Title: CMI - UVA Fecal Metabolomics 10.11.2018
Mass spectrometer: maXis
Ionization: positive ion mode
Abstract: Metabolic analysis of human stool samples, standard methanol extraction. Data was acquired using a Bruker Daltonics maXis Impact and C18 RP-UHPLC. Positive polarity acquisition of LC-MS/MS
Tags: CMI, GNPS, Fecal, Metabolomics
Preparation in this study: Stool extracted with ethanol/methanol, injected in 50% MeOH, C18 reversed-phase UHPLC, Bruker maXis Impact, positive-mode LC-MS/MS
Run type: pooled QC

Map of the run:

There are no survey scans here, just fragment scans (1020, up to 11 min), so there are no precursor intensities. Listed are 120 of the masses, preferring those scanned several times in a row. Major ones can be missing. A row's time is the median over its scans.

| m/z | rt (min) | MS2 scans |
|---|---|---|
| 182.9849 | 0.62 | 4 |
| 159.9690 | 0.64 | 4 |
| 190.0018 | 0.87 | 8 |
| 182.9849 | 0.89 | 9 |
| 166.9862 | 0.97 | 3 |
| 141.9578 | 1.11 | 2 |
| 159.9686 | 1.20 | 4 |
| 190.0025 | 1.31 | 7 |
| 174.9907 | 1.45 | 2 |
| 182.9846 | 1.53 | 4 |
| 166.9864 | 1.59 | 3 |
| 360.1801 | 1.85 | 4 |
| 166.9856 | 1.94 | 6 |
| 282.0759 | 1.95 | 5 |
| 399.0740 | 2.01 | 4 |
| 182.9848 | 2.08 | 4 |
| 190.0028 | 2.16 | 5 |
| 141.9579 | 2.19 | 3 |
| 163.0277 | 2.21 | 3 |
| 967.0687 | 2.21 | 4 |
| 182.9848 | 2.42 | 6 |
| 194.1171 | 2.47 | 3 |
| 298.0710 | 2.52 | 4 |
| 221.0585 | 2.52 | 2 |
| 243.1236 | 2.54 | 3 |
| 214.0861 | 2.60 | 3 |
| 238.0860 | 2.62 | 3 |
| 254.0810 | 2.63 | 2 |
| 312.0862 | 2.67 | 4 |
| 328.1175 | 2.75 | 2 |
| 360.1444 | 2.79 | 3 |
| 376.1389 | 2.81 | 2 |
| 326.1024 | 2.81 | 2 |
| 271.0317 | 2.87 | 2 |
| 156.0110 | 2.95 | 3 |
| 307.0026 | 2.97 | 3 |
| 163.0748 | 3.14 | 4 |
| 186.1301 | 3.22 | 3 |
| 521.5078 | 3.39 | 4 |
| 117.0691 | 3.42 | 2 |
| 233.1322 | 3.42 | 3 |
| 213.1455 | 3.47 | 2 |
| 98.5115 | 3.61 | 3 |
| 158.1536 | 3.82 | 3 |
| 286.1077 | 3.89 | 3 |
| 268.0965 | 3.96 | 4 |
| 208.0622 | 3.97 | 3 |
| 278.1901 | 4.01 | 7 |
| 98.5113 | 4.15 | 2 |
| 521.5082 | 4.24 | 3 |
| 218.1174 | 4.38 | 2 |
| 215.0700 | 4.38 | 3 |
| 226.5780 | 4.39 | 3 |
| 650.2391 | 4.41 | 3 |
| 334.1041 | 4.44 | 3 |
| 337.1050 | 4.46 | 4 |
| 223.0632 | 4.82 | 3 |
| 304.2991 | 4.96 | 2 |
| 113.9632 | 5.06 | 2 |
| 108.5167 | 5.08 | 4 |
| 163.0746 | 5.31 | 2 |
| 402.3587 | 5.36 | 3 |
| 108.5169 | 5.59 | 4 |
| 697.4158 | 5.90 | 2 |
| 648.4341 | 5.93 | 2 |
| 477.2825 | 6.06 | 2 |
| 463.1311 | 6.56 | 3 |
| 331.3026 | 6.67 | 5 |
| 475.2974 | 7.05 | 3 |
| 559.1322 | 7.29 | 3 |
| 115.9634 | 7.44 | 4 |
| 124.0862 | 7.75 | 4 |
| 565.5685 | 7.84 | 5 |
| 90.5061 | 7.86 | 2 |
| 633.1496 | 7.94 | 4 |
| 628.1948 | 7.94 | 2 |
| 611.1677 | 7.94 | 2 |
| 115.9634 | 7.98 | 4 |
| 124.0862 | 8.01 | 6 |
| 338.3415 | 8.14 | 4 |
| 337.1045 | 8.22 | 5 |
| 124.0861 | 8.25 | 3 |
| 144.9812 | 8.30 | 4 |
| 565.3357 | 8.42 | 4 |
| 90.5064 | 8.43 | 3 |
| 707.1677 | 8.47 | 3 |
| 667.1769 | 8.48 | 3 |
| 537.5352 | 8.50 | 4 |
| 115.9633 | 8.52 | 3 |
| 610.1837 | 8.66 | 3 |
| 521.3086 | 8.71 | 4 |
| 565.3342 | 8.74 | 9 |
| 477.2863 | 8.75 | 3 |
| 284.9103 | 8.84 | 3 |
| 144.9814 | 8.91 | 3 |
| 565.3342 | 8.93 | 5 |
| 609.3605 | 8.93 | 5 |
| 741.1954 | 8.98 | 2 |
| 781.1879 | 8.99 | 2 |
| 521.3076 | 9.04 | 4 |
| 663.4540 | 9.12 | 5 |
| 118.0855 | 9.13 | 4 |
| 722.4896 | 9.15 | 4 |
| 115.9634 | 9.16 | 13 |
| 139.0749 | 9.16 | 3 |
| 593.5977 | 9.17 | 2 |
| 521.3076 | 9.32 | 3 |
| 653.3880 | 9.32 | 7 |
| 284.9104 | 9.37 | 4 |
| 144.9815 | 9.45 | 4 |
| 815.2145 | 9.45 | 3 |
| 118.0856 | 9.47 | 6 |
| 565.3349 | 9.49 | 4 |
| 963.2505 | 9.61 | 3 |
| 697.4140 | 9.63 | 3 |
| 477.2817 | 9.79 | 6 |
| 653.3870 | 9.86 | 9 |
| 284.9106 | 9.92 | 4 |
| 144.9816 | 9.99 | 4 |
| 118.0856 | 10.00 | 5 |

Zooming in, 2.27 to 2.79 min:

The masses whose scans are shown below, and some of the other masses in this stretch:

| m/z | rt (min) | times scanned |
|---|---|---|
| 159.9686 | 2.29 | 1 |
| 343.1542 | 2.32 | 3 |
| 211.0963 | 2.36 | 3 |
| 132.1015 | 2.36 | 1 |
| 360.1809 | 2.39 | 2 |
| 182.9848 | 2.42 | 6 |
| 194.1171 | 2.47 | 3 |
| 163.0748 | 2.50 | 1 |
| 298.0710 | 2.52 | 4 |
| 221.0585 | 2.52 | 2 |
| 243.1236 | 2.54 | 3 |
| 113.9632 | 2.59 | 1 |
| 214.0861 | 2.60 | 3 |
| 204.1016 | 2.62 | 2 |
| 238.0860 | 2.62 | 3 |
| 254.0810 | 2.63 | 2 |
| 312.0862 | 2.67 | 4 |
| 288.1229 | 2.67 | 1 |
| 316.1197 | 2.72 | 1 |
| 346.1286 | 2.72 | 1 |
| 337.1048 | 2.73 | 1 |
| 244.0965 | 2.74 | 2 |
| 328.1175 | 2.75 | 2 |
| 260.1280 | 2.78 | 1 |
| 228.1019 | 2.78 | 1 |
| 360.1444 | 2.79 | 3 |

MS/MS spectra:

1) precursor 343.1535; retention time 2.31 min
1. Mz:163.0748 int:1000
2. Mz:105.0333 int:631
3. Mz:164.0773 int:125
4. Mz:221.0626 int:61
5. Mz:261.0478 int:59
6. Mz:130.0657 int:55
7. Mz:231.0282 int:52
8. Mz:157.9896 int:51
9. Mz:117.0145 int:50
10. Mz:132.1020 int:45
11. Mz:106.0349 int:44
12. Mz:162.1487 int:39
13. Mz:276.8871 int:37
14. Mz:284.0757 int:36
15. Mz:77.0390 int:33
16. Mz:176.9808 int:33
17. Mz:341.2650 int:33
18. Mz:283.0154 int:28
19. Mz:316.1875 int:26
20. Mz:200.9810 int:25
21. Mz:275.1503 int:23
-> Tentatively Di(propylene glycol) dibenzoate, CC(COCC(C)OC(=O)c1ccccc1)OC(=O)c1ccccc1 or a related isomer (C20H22O5, [M+H]+). A better scan would help confirm this.
Ranked candidates for C20H22O5 [M+H]+: Di(propylene glycol) dibenzoate, CC(COCC(C)OC(=O)c1ccccc1)OC(=O)c1ccccc1: 40%; 3-(2-benzoyloxypropoxy)propyl benzoate, CC(COCCCOC(=O)c1ccccc1)OC(=O)c1ccccc1: 13%; 2-(2-benzoyloxypropoxy)propyl benzoate, CC(COC(=O)c1ccccc1)OCC(C)OC(=O)c1ccccc1: 7%; other: 40%
Peak assignments: m/z 105.0333 C7H5O+; m/z 163.0748 C10H11O2+; m/z 231.0282 C12H7O5+

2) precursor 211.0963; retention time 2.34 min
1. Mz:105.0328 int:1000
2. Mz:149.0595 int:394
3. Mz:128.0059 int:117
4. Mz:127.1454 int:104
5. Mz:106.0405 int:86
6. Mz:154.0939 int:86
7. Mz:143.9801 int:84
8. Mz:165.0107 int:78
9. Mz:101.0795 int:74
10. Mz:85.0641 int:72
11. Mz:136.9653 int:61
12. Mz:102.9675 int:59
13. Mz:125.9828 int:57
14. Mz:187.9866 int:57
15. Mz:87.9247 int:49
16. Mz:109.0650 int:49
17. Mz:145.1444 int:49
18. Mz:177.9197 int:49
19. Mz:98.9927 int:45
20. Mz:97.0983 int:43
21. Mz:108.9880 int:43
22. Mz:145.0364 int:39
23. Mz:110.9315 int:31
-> Tentative composition C11H15O4+. May be an in-source fragment.
Peak assignments: m/z 85.0641 C5H9O+; m/z 105.0328 C7H5O+; m/z 109.0650 C7H9O+; m/z 149.0595 C9H9O2+ (C2H6O2 lost)

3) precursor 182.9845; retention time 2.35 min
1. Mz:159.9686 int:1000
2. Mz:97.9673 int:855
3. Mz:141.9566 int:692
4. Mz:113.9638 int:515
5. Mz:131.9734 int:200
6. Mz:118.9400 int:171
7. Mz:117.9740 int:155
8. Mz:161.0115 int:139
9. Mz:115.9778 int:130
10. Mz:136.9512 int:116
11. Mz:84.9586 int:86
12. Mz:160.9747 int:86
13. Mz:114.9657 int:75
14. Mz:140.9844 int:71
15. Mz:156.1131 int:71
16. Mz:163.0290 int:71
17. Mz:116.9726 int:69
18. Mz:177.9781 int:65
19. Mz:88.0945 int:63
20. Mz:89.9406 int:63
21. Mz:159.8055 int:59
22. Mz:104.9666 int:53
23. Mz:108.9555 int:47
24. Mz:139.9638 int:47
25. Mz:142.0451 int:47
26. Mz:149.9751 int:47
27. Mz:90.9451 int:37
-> Reads as inorganic or metal-containing ion.

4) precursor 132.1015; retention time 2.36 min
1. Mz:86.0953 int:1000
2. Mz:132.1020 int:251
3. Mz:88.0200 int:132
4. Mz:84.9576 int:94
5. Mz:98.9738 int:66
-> Tentative composition C6H14NO2+. A better scan would help confirm this.

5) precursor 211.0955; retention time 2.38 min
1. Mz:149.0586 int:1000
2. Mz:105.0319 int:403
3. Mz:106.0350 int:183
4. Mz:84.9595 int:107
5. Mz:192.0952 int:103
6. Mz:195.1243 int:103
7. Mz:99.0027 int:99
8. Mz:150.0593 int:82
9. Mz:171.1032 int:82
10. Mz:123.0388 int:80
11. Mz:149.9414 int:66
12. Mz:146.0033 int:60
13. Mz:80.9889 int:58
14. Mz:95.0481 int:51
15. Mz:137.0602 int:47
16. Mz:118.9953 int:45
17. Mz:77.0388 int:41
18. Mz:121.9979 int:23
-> Tentative composition C11H15O4+. A better scan would help confirm this.

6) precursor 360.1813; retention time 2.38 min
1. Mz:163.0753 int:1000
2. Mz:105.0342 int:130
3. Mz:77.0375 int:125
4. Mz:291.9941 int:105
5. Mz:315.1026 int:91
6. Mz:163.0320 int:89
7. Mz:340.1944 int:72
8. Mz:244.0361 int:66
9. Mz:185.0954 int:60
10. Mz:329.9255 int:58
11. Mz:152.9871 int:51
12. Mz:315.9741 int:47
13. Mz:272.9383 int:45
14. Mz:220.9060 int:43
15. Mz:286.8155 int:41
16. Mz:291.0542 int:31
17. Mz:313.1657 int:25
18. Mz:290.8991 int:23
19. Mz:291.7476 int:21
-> Ion formula C20H26NO5+; adduct and structure open. A better scan would help confirm this.
Peak assignments: m/z 77.0375 C6H5+; m/z 105.0342 C7H5O+; m/z 163.0753 C10H11O2+; m/z 185.0954 C13H13O+

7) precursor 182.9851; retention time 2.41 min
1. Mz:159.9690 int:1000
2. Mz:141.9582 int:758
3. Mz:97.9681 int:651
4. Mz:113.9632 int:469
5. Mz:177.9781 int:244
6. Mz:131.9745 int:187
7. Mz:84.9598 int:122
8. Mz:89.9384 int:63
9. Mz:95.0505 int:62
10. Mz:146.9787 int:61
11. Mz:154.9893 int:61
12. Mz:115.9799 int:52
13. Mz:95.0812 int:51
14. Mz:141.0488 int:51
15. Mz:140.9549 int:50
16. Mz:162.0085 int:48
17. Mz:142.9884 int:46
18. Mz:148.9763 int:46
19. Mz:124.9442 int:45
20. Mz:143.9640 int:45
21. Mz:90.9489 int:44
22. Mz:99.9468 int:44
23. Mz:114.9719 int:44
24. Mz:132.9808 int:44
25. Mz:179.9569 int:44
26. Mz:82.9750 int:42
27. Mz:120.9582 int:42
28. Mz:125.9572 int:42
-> Reads as inorganic or metal-containing ion.

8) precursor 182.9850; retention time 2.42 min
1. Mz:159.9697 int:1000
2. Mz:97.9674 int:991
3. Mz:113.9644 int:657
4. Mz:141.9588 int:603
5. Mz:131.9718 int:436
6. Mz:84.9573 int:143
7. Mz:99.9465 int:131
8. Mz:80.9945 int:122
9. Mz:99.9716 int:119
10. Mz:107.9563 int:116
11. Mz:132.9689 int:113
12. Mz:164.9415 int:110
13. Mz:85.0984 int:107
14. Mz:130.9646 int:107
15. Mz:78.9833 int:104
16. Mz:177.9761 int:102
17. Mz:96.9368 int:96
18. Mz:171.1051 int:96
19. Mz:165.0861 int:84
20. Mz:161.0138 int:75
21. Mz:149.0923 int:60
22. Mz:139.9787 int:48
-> Reads as inorganic or metal-containing ion.

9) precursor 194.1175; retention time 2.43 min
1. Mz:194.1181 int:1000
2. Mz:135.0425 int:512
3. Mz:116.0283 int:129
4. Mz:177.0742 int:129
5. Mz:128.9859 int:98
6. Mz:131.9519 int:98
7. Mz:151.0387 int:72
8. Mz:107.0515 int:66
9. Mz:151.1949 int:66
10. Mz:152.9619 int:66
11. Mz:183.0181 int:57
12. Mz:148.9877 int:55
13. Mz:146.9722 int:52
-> Tentative composition C11H16NO2+.

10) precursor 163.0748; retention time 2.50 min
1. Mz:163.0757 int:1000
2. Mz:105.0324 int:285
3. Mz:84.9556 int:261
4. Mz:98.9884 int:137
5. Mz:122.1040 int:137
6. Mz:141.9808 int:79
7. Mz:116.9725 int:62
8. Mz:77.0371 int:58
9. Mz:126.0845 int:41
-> Tentative composition C10H11O2+. A better scan would help confirm this.

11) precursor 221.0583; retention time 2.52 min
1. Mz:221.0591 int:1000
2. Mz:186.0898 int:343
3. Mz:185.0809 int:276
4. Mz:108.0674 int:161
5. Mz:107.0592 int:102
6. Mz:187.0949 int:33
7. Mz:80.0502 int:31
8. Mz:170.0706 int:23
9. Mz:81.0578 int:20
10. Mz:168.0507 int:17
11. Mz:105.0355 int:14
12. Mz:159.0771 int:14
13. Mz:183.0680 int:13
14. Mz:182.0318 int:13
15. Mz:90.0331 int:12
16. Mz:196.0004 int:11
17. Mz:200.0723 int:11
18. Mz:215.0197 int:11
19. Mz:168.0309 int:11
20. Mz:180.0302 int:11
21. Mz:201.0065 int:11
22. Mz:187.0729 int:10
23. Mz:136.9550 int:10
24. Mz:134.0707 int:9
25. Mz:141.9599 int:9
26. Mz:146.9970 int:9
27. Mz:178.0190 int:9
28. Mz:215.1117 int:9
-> Tentative composition C13H10NaO2+. Another ion of the same compound would help confirm this.

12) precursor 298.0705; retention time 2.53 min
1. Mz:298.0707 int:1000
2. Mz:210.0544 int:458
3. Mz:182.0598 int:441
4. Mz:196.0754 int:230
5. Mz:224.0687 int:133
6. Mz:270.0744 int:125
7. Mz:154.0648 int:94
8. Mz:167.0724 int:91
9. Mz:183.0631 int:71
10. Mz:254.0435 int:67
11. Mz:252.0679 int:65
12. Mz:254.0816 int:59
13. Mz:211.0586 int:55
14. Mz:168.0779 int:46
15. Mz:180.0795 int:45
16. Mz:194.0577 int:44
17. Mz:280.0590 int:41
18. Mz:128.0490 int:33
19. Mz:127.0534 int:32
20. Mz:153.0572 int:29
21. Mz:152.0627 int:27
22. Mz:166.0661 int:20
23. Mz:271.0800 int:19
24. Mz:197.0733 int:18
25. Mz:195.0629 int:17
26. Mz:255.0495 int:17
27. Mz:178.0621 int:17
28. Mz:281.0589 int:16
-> C16H12NO5+; most likely C16H11NO5 as [M+H]+. No structure assigned.
Peak assignments: m/z 127.0534 C10H7+; m/z 128.0490 C9H6N+; m/z 154.0648 C11H8N+; m/z 166.0661 C12H8N+; m/z 167.0724 C12H9N+•; m/z 182.0598 C12H8NO+; m/z 196.0754 C13H10NO+; m/z 210.0544 C13H8NO2+ (C3H4O3 lost); m/z 254.0435 C14H8NO4+ (C2H4O lost); m/z 254.0816 C15H12NO3+ (CO2 lost); m/z 270.0744 C15H12NO4+ (CO lost); m/z 280.0590 C16H10NO4+ (H2O lost); m/z 298.0707 C16H12NO5+ precursor

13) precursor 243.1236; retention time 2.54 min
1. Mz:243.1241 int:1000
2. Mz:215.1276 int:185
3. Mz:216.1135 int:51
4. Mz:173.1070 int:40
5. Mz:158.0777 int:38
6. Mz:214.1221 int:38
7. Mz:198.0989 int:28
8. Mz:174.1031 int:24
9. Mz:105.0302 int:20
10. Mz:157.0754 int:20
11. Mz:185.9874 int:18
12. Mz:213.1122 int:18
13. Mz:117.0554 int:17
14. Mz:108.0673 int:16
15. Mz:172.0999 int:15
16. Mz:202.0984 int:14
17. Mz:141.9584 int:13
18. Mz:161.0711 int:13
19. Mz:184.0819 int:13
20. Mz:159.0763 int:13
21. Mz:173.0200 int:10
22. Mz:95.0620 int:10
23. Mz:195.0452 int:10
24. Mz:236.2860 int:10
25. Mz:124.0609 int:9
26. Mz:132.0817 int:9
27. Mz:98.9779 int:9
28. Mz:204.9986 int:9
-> Losses from the precursor: HCN to 216.1135, CO to 215.1276. Small ions: 132.0817 C9H10N+, 117.0554 C5H9O3+. Ranked ion formulas (unconfirmed): C12H19O5+, score 0.10.

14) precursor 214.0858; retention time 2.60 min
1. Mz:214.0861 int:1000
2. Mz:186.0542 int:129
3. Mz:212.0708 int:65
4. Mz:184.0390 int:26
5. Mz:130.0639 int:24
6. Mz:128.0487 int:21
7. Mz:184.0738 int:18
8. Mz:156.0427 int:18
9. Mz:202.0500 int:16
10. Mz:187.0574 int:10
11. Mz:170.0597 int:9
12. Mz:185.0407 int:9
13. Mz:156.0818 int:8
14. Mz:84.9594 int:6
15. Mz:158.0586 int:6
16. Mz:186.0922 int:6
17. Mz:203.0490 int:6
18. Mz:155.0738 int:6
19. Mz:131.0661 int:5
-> C13H12NO2+; most likely C13H11NO2 as [M+H]+. No structure assigned.
Ranked candidates for C13H11NO2 [M+H]+: O=Cc1cc2cccc3c2n(c1=O)CCC3: 32%; other: 68%
Peak assignments: m/z 128.0487 C9H6N+ (C4H6O2 lost); m/z 156.0818 C11H10N+ (C2H2O2 lost); m/z 170.0597 C11H8NO+ (C2H4O lost); m/z 184.0390 C11H6NO2+ (C2H6 lost); m/z 186.0542 C11H8NO2+ (C2H4 lost); m/z 186.0922 C12H12NO+ (CO lost); m/z 214.0861 C13H12NO2+ precursor

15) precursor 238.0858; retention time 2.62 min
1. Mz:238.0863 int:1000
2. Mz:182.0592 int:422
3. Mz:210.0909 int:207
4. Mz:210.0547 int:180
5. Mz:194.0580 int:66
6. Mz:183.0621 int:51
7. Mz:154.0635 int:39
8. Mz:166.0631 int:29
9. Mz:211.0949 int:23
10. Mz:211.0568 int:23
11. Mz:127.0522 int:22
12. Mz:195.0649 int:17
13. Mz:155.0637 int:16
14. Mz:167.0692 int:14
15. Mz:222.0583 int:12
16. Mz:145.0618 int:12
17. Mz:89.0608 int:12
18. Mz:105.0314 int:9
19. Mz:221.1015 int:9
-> Tentative composition C15H12NO2+. May be an in-source fragment.
Peak assignments: m/z 182.0592 C12H8NO+ (C3H4O lost); m/z 210.0547 C13H8NO2+ (C2H4 lost); m/z 210.0909 C14H12NO+ (CO lost); m/z 238.0863 C15H12NO2+ precursor

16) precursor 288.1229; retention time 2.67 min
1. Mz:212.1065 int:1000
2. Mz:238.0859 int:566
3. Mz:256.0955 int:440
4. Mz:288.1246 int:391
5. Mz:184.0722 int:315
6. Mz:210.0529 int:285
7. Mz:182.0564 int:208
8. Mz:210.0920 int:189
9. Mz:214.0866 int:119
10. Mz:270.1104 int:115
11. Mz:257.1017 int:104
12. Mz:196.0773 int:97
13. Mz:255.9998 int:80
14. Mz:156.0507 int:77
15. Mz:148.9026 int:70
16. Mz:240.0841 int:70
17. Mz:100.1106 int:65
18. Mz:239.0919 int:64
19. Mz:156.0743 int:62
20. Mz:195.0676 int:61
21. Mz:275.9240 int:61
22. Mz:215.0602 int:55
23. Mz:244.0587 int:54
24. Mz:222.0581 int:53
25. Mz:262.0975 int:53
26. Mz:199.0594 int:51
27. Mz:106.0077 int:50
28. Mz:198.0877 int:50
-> Losses from the precursor: CH4O to 256.0955. Ranked ion formulas (unconfirmed): C16H18NO4+, score 0.89. If right, neutral C16H17NO4, [M+H]+. Assuming C16H18NO4+: fragments: 256.0955 C15H14NO3+, 238.0859 C15H12NO2+, 214.0866 C13H12NO2+, 212.1065 C14H14NO+, 210.0920 C14H12NO+, 196.0773 C13H10NO+.

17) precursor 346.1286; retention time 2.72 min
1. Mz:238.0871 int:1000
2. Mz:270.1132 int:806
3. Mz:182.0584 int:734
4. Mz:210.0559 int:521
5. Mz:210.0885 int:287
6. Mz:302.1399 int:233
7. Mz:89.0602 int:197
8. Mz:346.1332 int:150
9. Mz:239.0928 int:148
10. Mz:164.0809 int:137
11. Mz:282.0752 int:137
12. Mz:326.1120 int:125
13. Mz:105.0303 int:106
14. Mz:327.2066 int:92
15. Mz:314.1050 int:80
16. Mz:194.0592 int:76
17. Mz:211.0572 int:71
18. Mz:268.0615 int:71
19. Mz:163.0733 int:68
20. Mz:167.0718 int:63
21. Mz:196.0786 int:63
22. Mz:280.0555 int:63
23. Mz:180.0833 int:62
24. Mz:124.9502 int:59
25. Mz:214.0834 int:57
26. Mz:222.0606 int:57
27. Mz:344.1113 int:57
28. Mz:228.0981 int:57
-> C18H20NO6+; most likely C18H19NO6 as [M+H]+. No structure assigned.
Peak assignments: m/z 89.0602 C4H9O2+; m/z 167.0718 C9H11O3+; m/z 182.0584 C9H10O4+•; m/z 194.0592 C13H8NO+; m/z 210.0559 C13H8NO2+; m/z 210.0885 C11H14O4+•; m/z 238.0871 C15H12NO2+; m/z 268.0615 C15H10NO4+; m/z 270.1132 C16H16NO3+ (C2H4O3 lost); m/z 282.0752 C16H12NO4+; m/z 302.1399 C17H20NO4+ (CO2 lost); m/z 314.1050 C17H16NO5+ (CH4O lost); m/z 346.1332 C18H20NO6+ precursor

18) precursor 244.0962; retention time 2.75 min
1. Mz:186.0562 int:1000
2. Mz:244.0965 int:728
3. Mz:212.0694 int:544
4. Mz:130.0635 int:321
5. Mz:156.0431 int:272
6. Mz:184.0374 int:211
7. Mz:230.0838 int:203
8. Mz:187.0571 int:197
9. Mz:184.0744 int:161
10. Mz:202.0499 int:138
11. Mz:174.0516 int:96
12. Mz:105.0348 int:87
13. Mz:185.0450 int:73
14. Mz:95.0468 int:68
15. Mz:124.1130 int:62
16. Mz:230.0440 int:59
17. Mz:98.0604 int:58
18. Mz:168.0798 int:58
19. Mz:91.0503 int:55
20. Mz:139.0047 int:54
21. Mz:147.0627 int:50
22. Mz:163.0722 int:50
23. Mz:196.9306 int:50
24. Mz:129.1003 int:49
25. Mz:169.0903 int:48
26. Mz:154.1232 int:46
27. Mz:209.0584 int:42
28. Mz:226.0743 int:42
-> Tentative composition C14H14NO3+. A better scan would help confirm this.
Peak assignments: m/z 98.0604 C5H8NO+; m/z 105.0348 C7H5O+; m/z 168.0798 C12H10N+ (C2H4O3 lost); m/z 186.0562 C11H8NO2+ (C3H6O lost); m/z 202.0499 C11H8NO3+ (C3H6 lost); m/z 209.0584 C14H9O2+ (H2O + NH3 lost); m/z 212.0694 C13H10NO2+ (CH4O lost); m/z 244.0965 C14H14NO3+ precursor

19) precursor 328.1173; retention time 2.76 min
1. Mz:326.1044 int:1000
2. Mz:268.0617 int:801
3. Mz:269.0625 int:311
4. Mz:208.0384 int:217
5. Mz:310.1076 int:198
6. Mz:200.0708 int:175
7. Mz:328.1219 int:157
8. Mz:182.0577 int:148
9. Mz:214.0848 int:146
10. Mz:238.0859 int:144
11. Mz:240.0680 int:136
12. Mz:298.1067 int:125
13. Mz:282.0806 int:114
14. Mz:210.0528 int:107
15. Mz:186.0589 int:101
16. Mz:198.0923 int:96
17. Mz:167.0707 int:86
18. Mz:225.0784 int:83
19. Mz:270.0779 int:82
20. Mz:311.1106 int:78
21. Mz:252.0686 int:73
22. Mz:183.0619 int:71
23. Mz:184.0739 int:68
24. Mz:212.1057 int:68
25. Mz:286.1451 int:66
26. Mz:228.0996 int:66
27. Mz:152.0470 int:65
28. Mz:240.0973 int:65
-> C18H18NO5+; most likely C18H17NO5 as [M+H]+. No structure assigned.
Peak assignments: m/z 167.0707 C9H11O3+; m/z 182.0577 C9H10O4+•; m/z 198.0923 C13H12NO+; m/z 200.0708 C12H10NO2+; m/z 210.0528 C10H10O5+•; m/z 212.1057 C14H14NO+; m/z 214.0848 C10H14O5+•; m/z 238.0859 C15H12NO2+ (C3H6O3 lost); m/z 268.0617 C15H10NO4+ (C3H8O lost); m/z 270.0779 C15H12NO4+ (C3H6O lost); m/z 298.1067 C17H16NO4+ (CH2O lost); m/z 310.1076 C18H16NO4+ (H2O lost); m/z 328.1219 C18H18NO5+ precursor

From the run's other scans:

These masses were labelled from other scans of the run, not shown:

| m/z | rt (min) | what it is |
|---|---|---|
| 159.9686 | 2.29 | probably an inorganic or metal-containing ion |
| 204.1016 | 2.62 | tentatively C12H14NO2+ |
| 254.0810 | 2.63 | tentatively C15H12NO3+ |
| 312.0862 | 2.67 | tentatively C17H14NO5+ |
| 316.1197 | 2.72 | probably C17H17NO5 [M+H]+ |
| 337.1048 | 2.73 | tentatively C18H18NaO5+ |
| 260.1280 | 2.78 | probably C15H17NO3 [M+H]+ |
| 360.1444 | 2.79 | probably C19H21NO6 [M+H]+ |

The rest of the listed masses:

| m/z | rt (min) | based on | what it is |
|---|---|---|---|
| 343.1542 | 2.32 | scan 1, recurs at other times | tentatively Di(propylene glycol) dibenzoate or an isomer, C20H22O5 [M+H]+, usually a lab contaminant (perhaps background, or a peak's tail) |
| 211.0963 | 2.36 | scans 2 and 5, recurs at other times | tentatively C11H15O4+ (perhaps background, or a peak's tail) |
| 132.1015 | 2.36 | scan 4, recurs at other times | tentatively C6H14NO2+ (perhaps background, or a peak's tail) |
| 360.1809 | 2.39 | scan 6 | probably C20H26NO5+ |
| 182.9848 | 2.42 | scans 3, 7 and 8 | probably an inorganic or metal-containing ion |
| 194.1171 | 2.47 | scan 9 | tentatively C11H16NO2+ |
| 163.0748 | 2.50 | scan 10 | tentatively C10H11O2+ |
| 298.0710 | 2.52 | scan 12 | probably C16H11NO5 [M+H]+ |
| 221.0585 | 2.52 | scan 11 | tentatively C13H10NaO2+ |
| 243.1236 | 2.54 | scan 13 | unassigned |
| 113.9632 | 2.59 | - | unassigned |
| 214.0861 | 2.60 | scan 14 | probably C13H11NO2 [M+H]+ |
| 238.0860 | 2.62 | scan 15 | tentatively C15H12NO2+ |
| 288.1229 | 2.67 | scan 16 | unassigned |
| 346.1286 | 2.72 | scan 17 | probably C18H19NO6 [M+H]+ |
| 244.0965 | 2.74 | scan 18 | tentatively C14H14NO3+ |
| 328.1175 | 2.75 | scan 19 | probably C18H17NO5 [M+H]+ |
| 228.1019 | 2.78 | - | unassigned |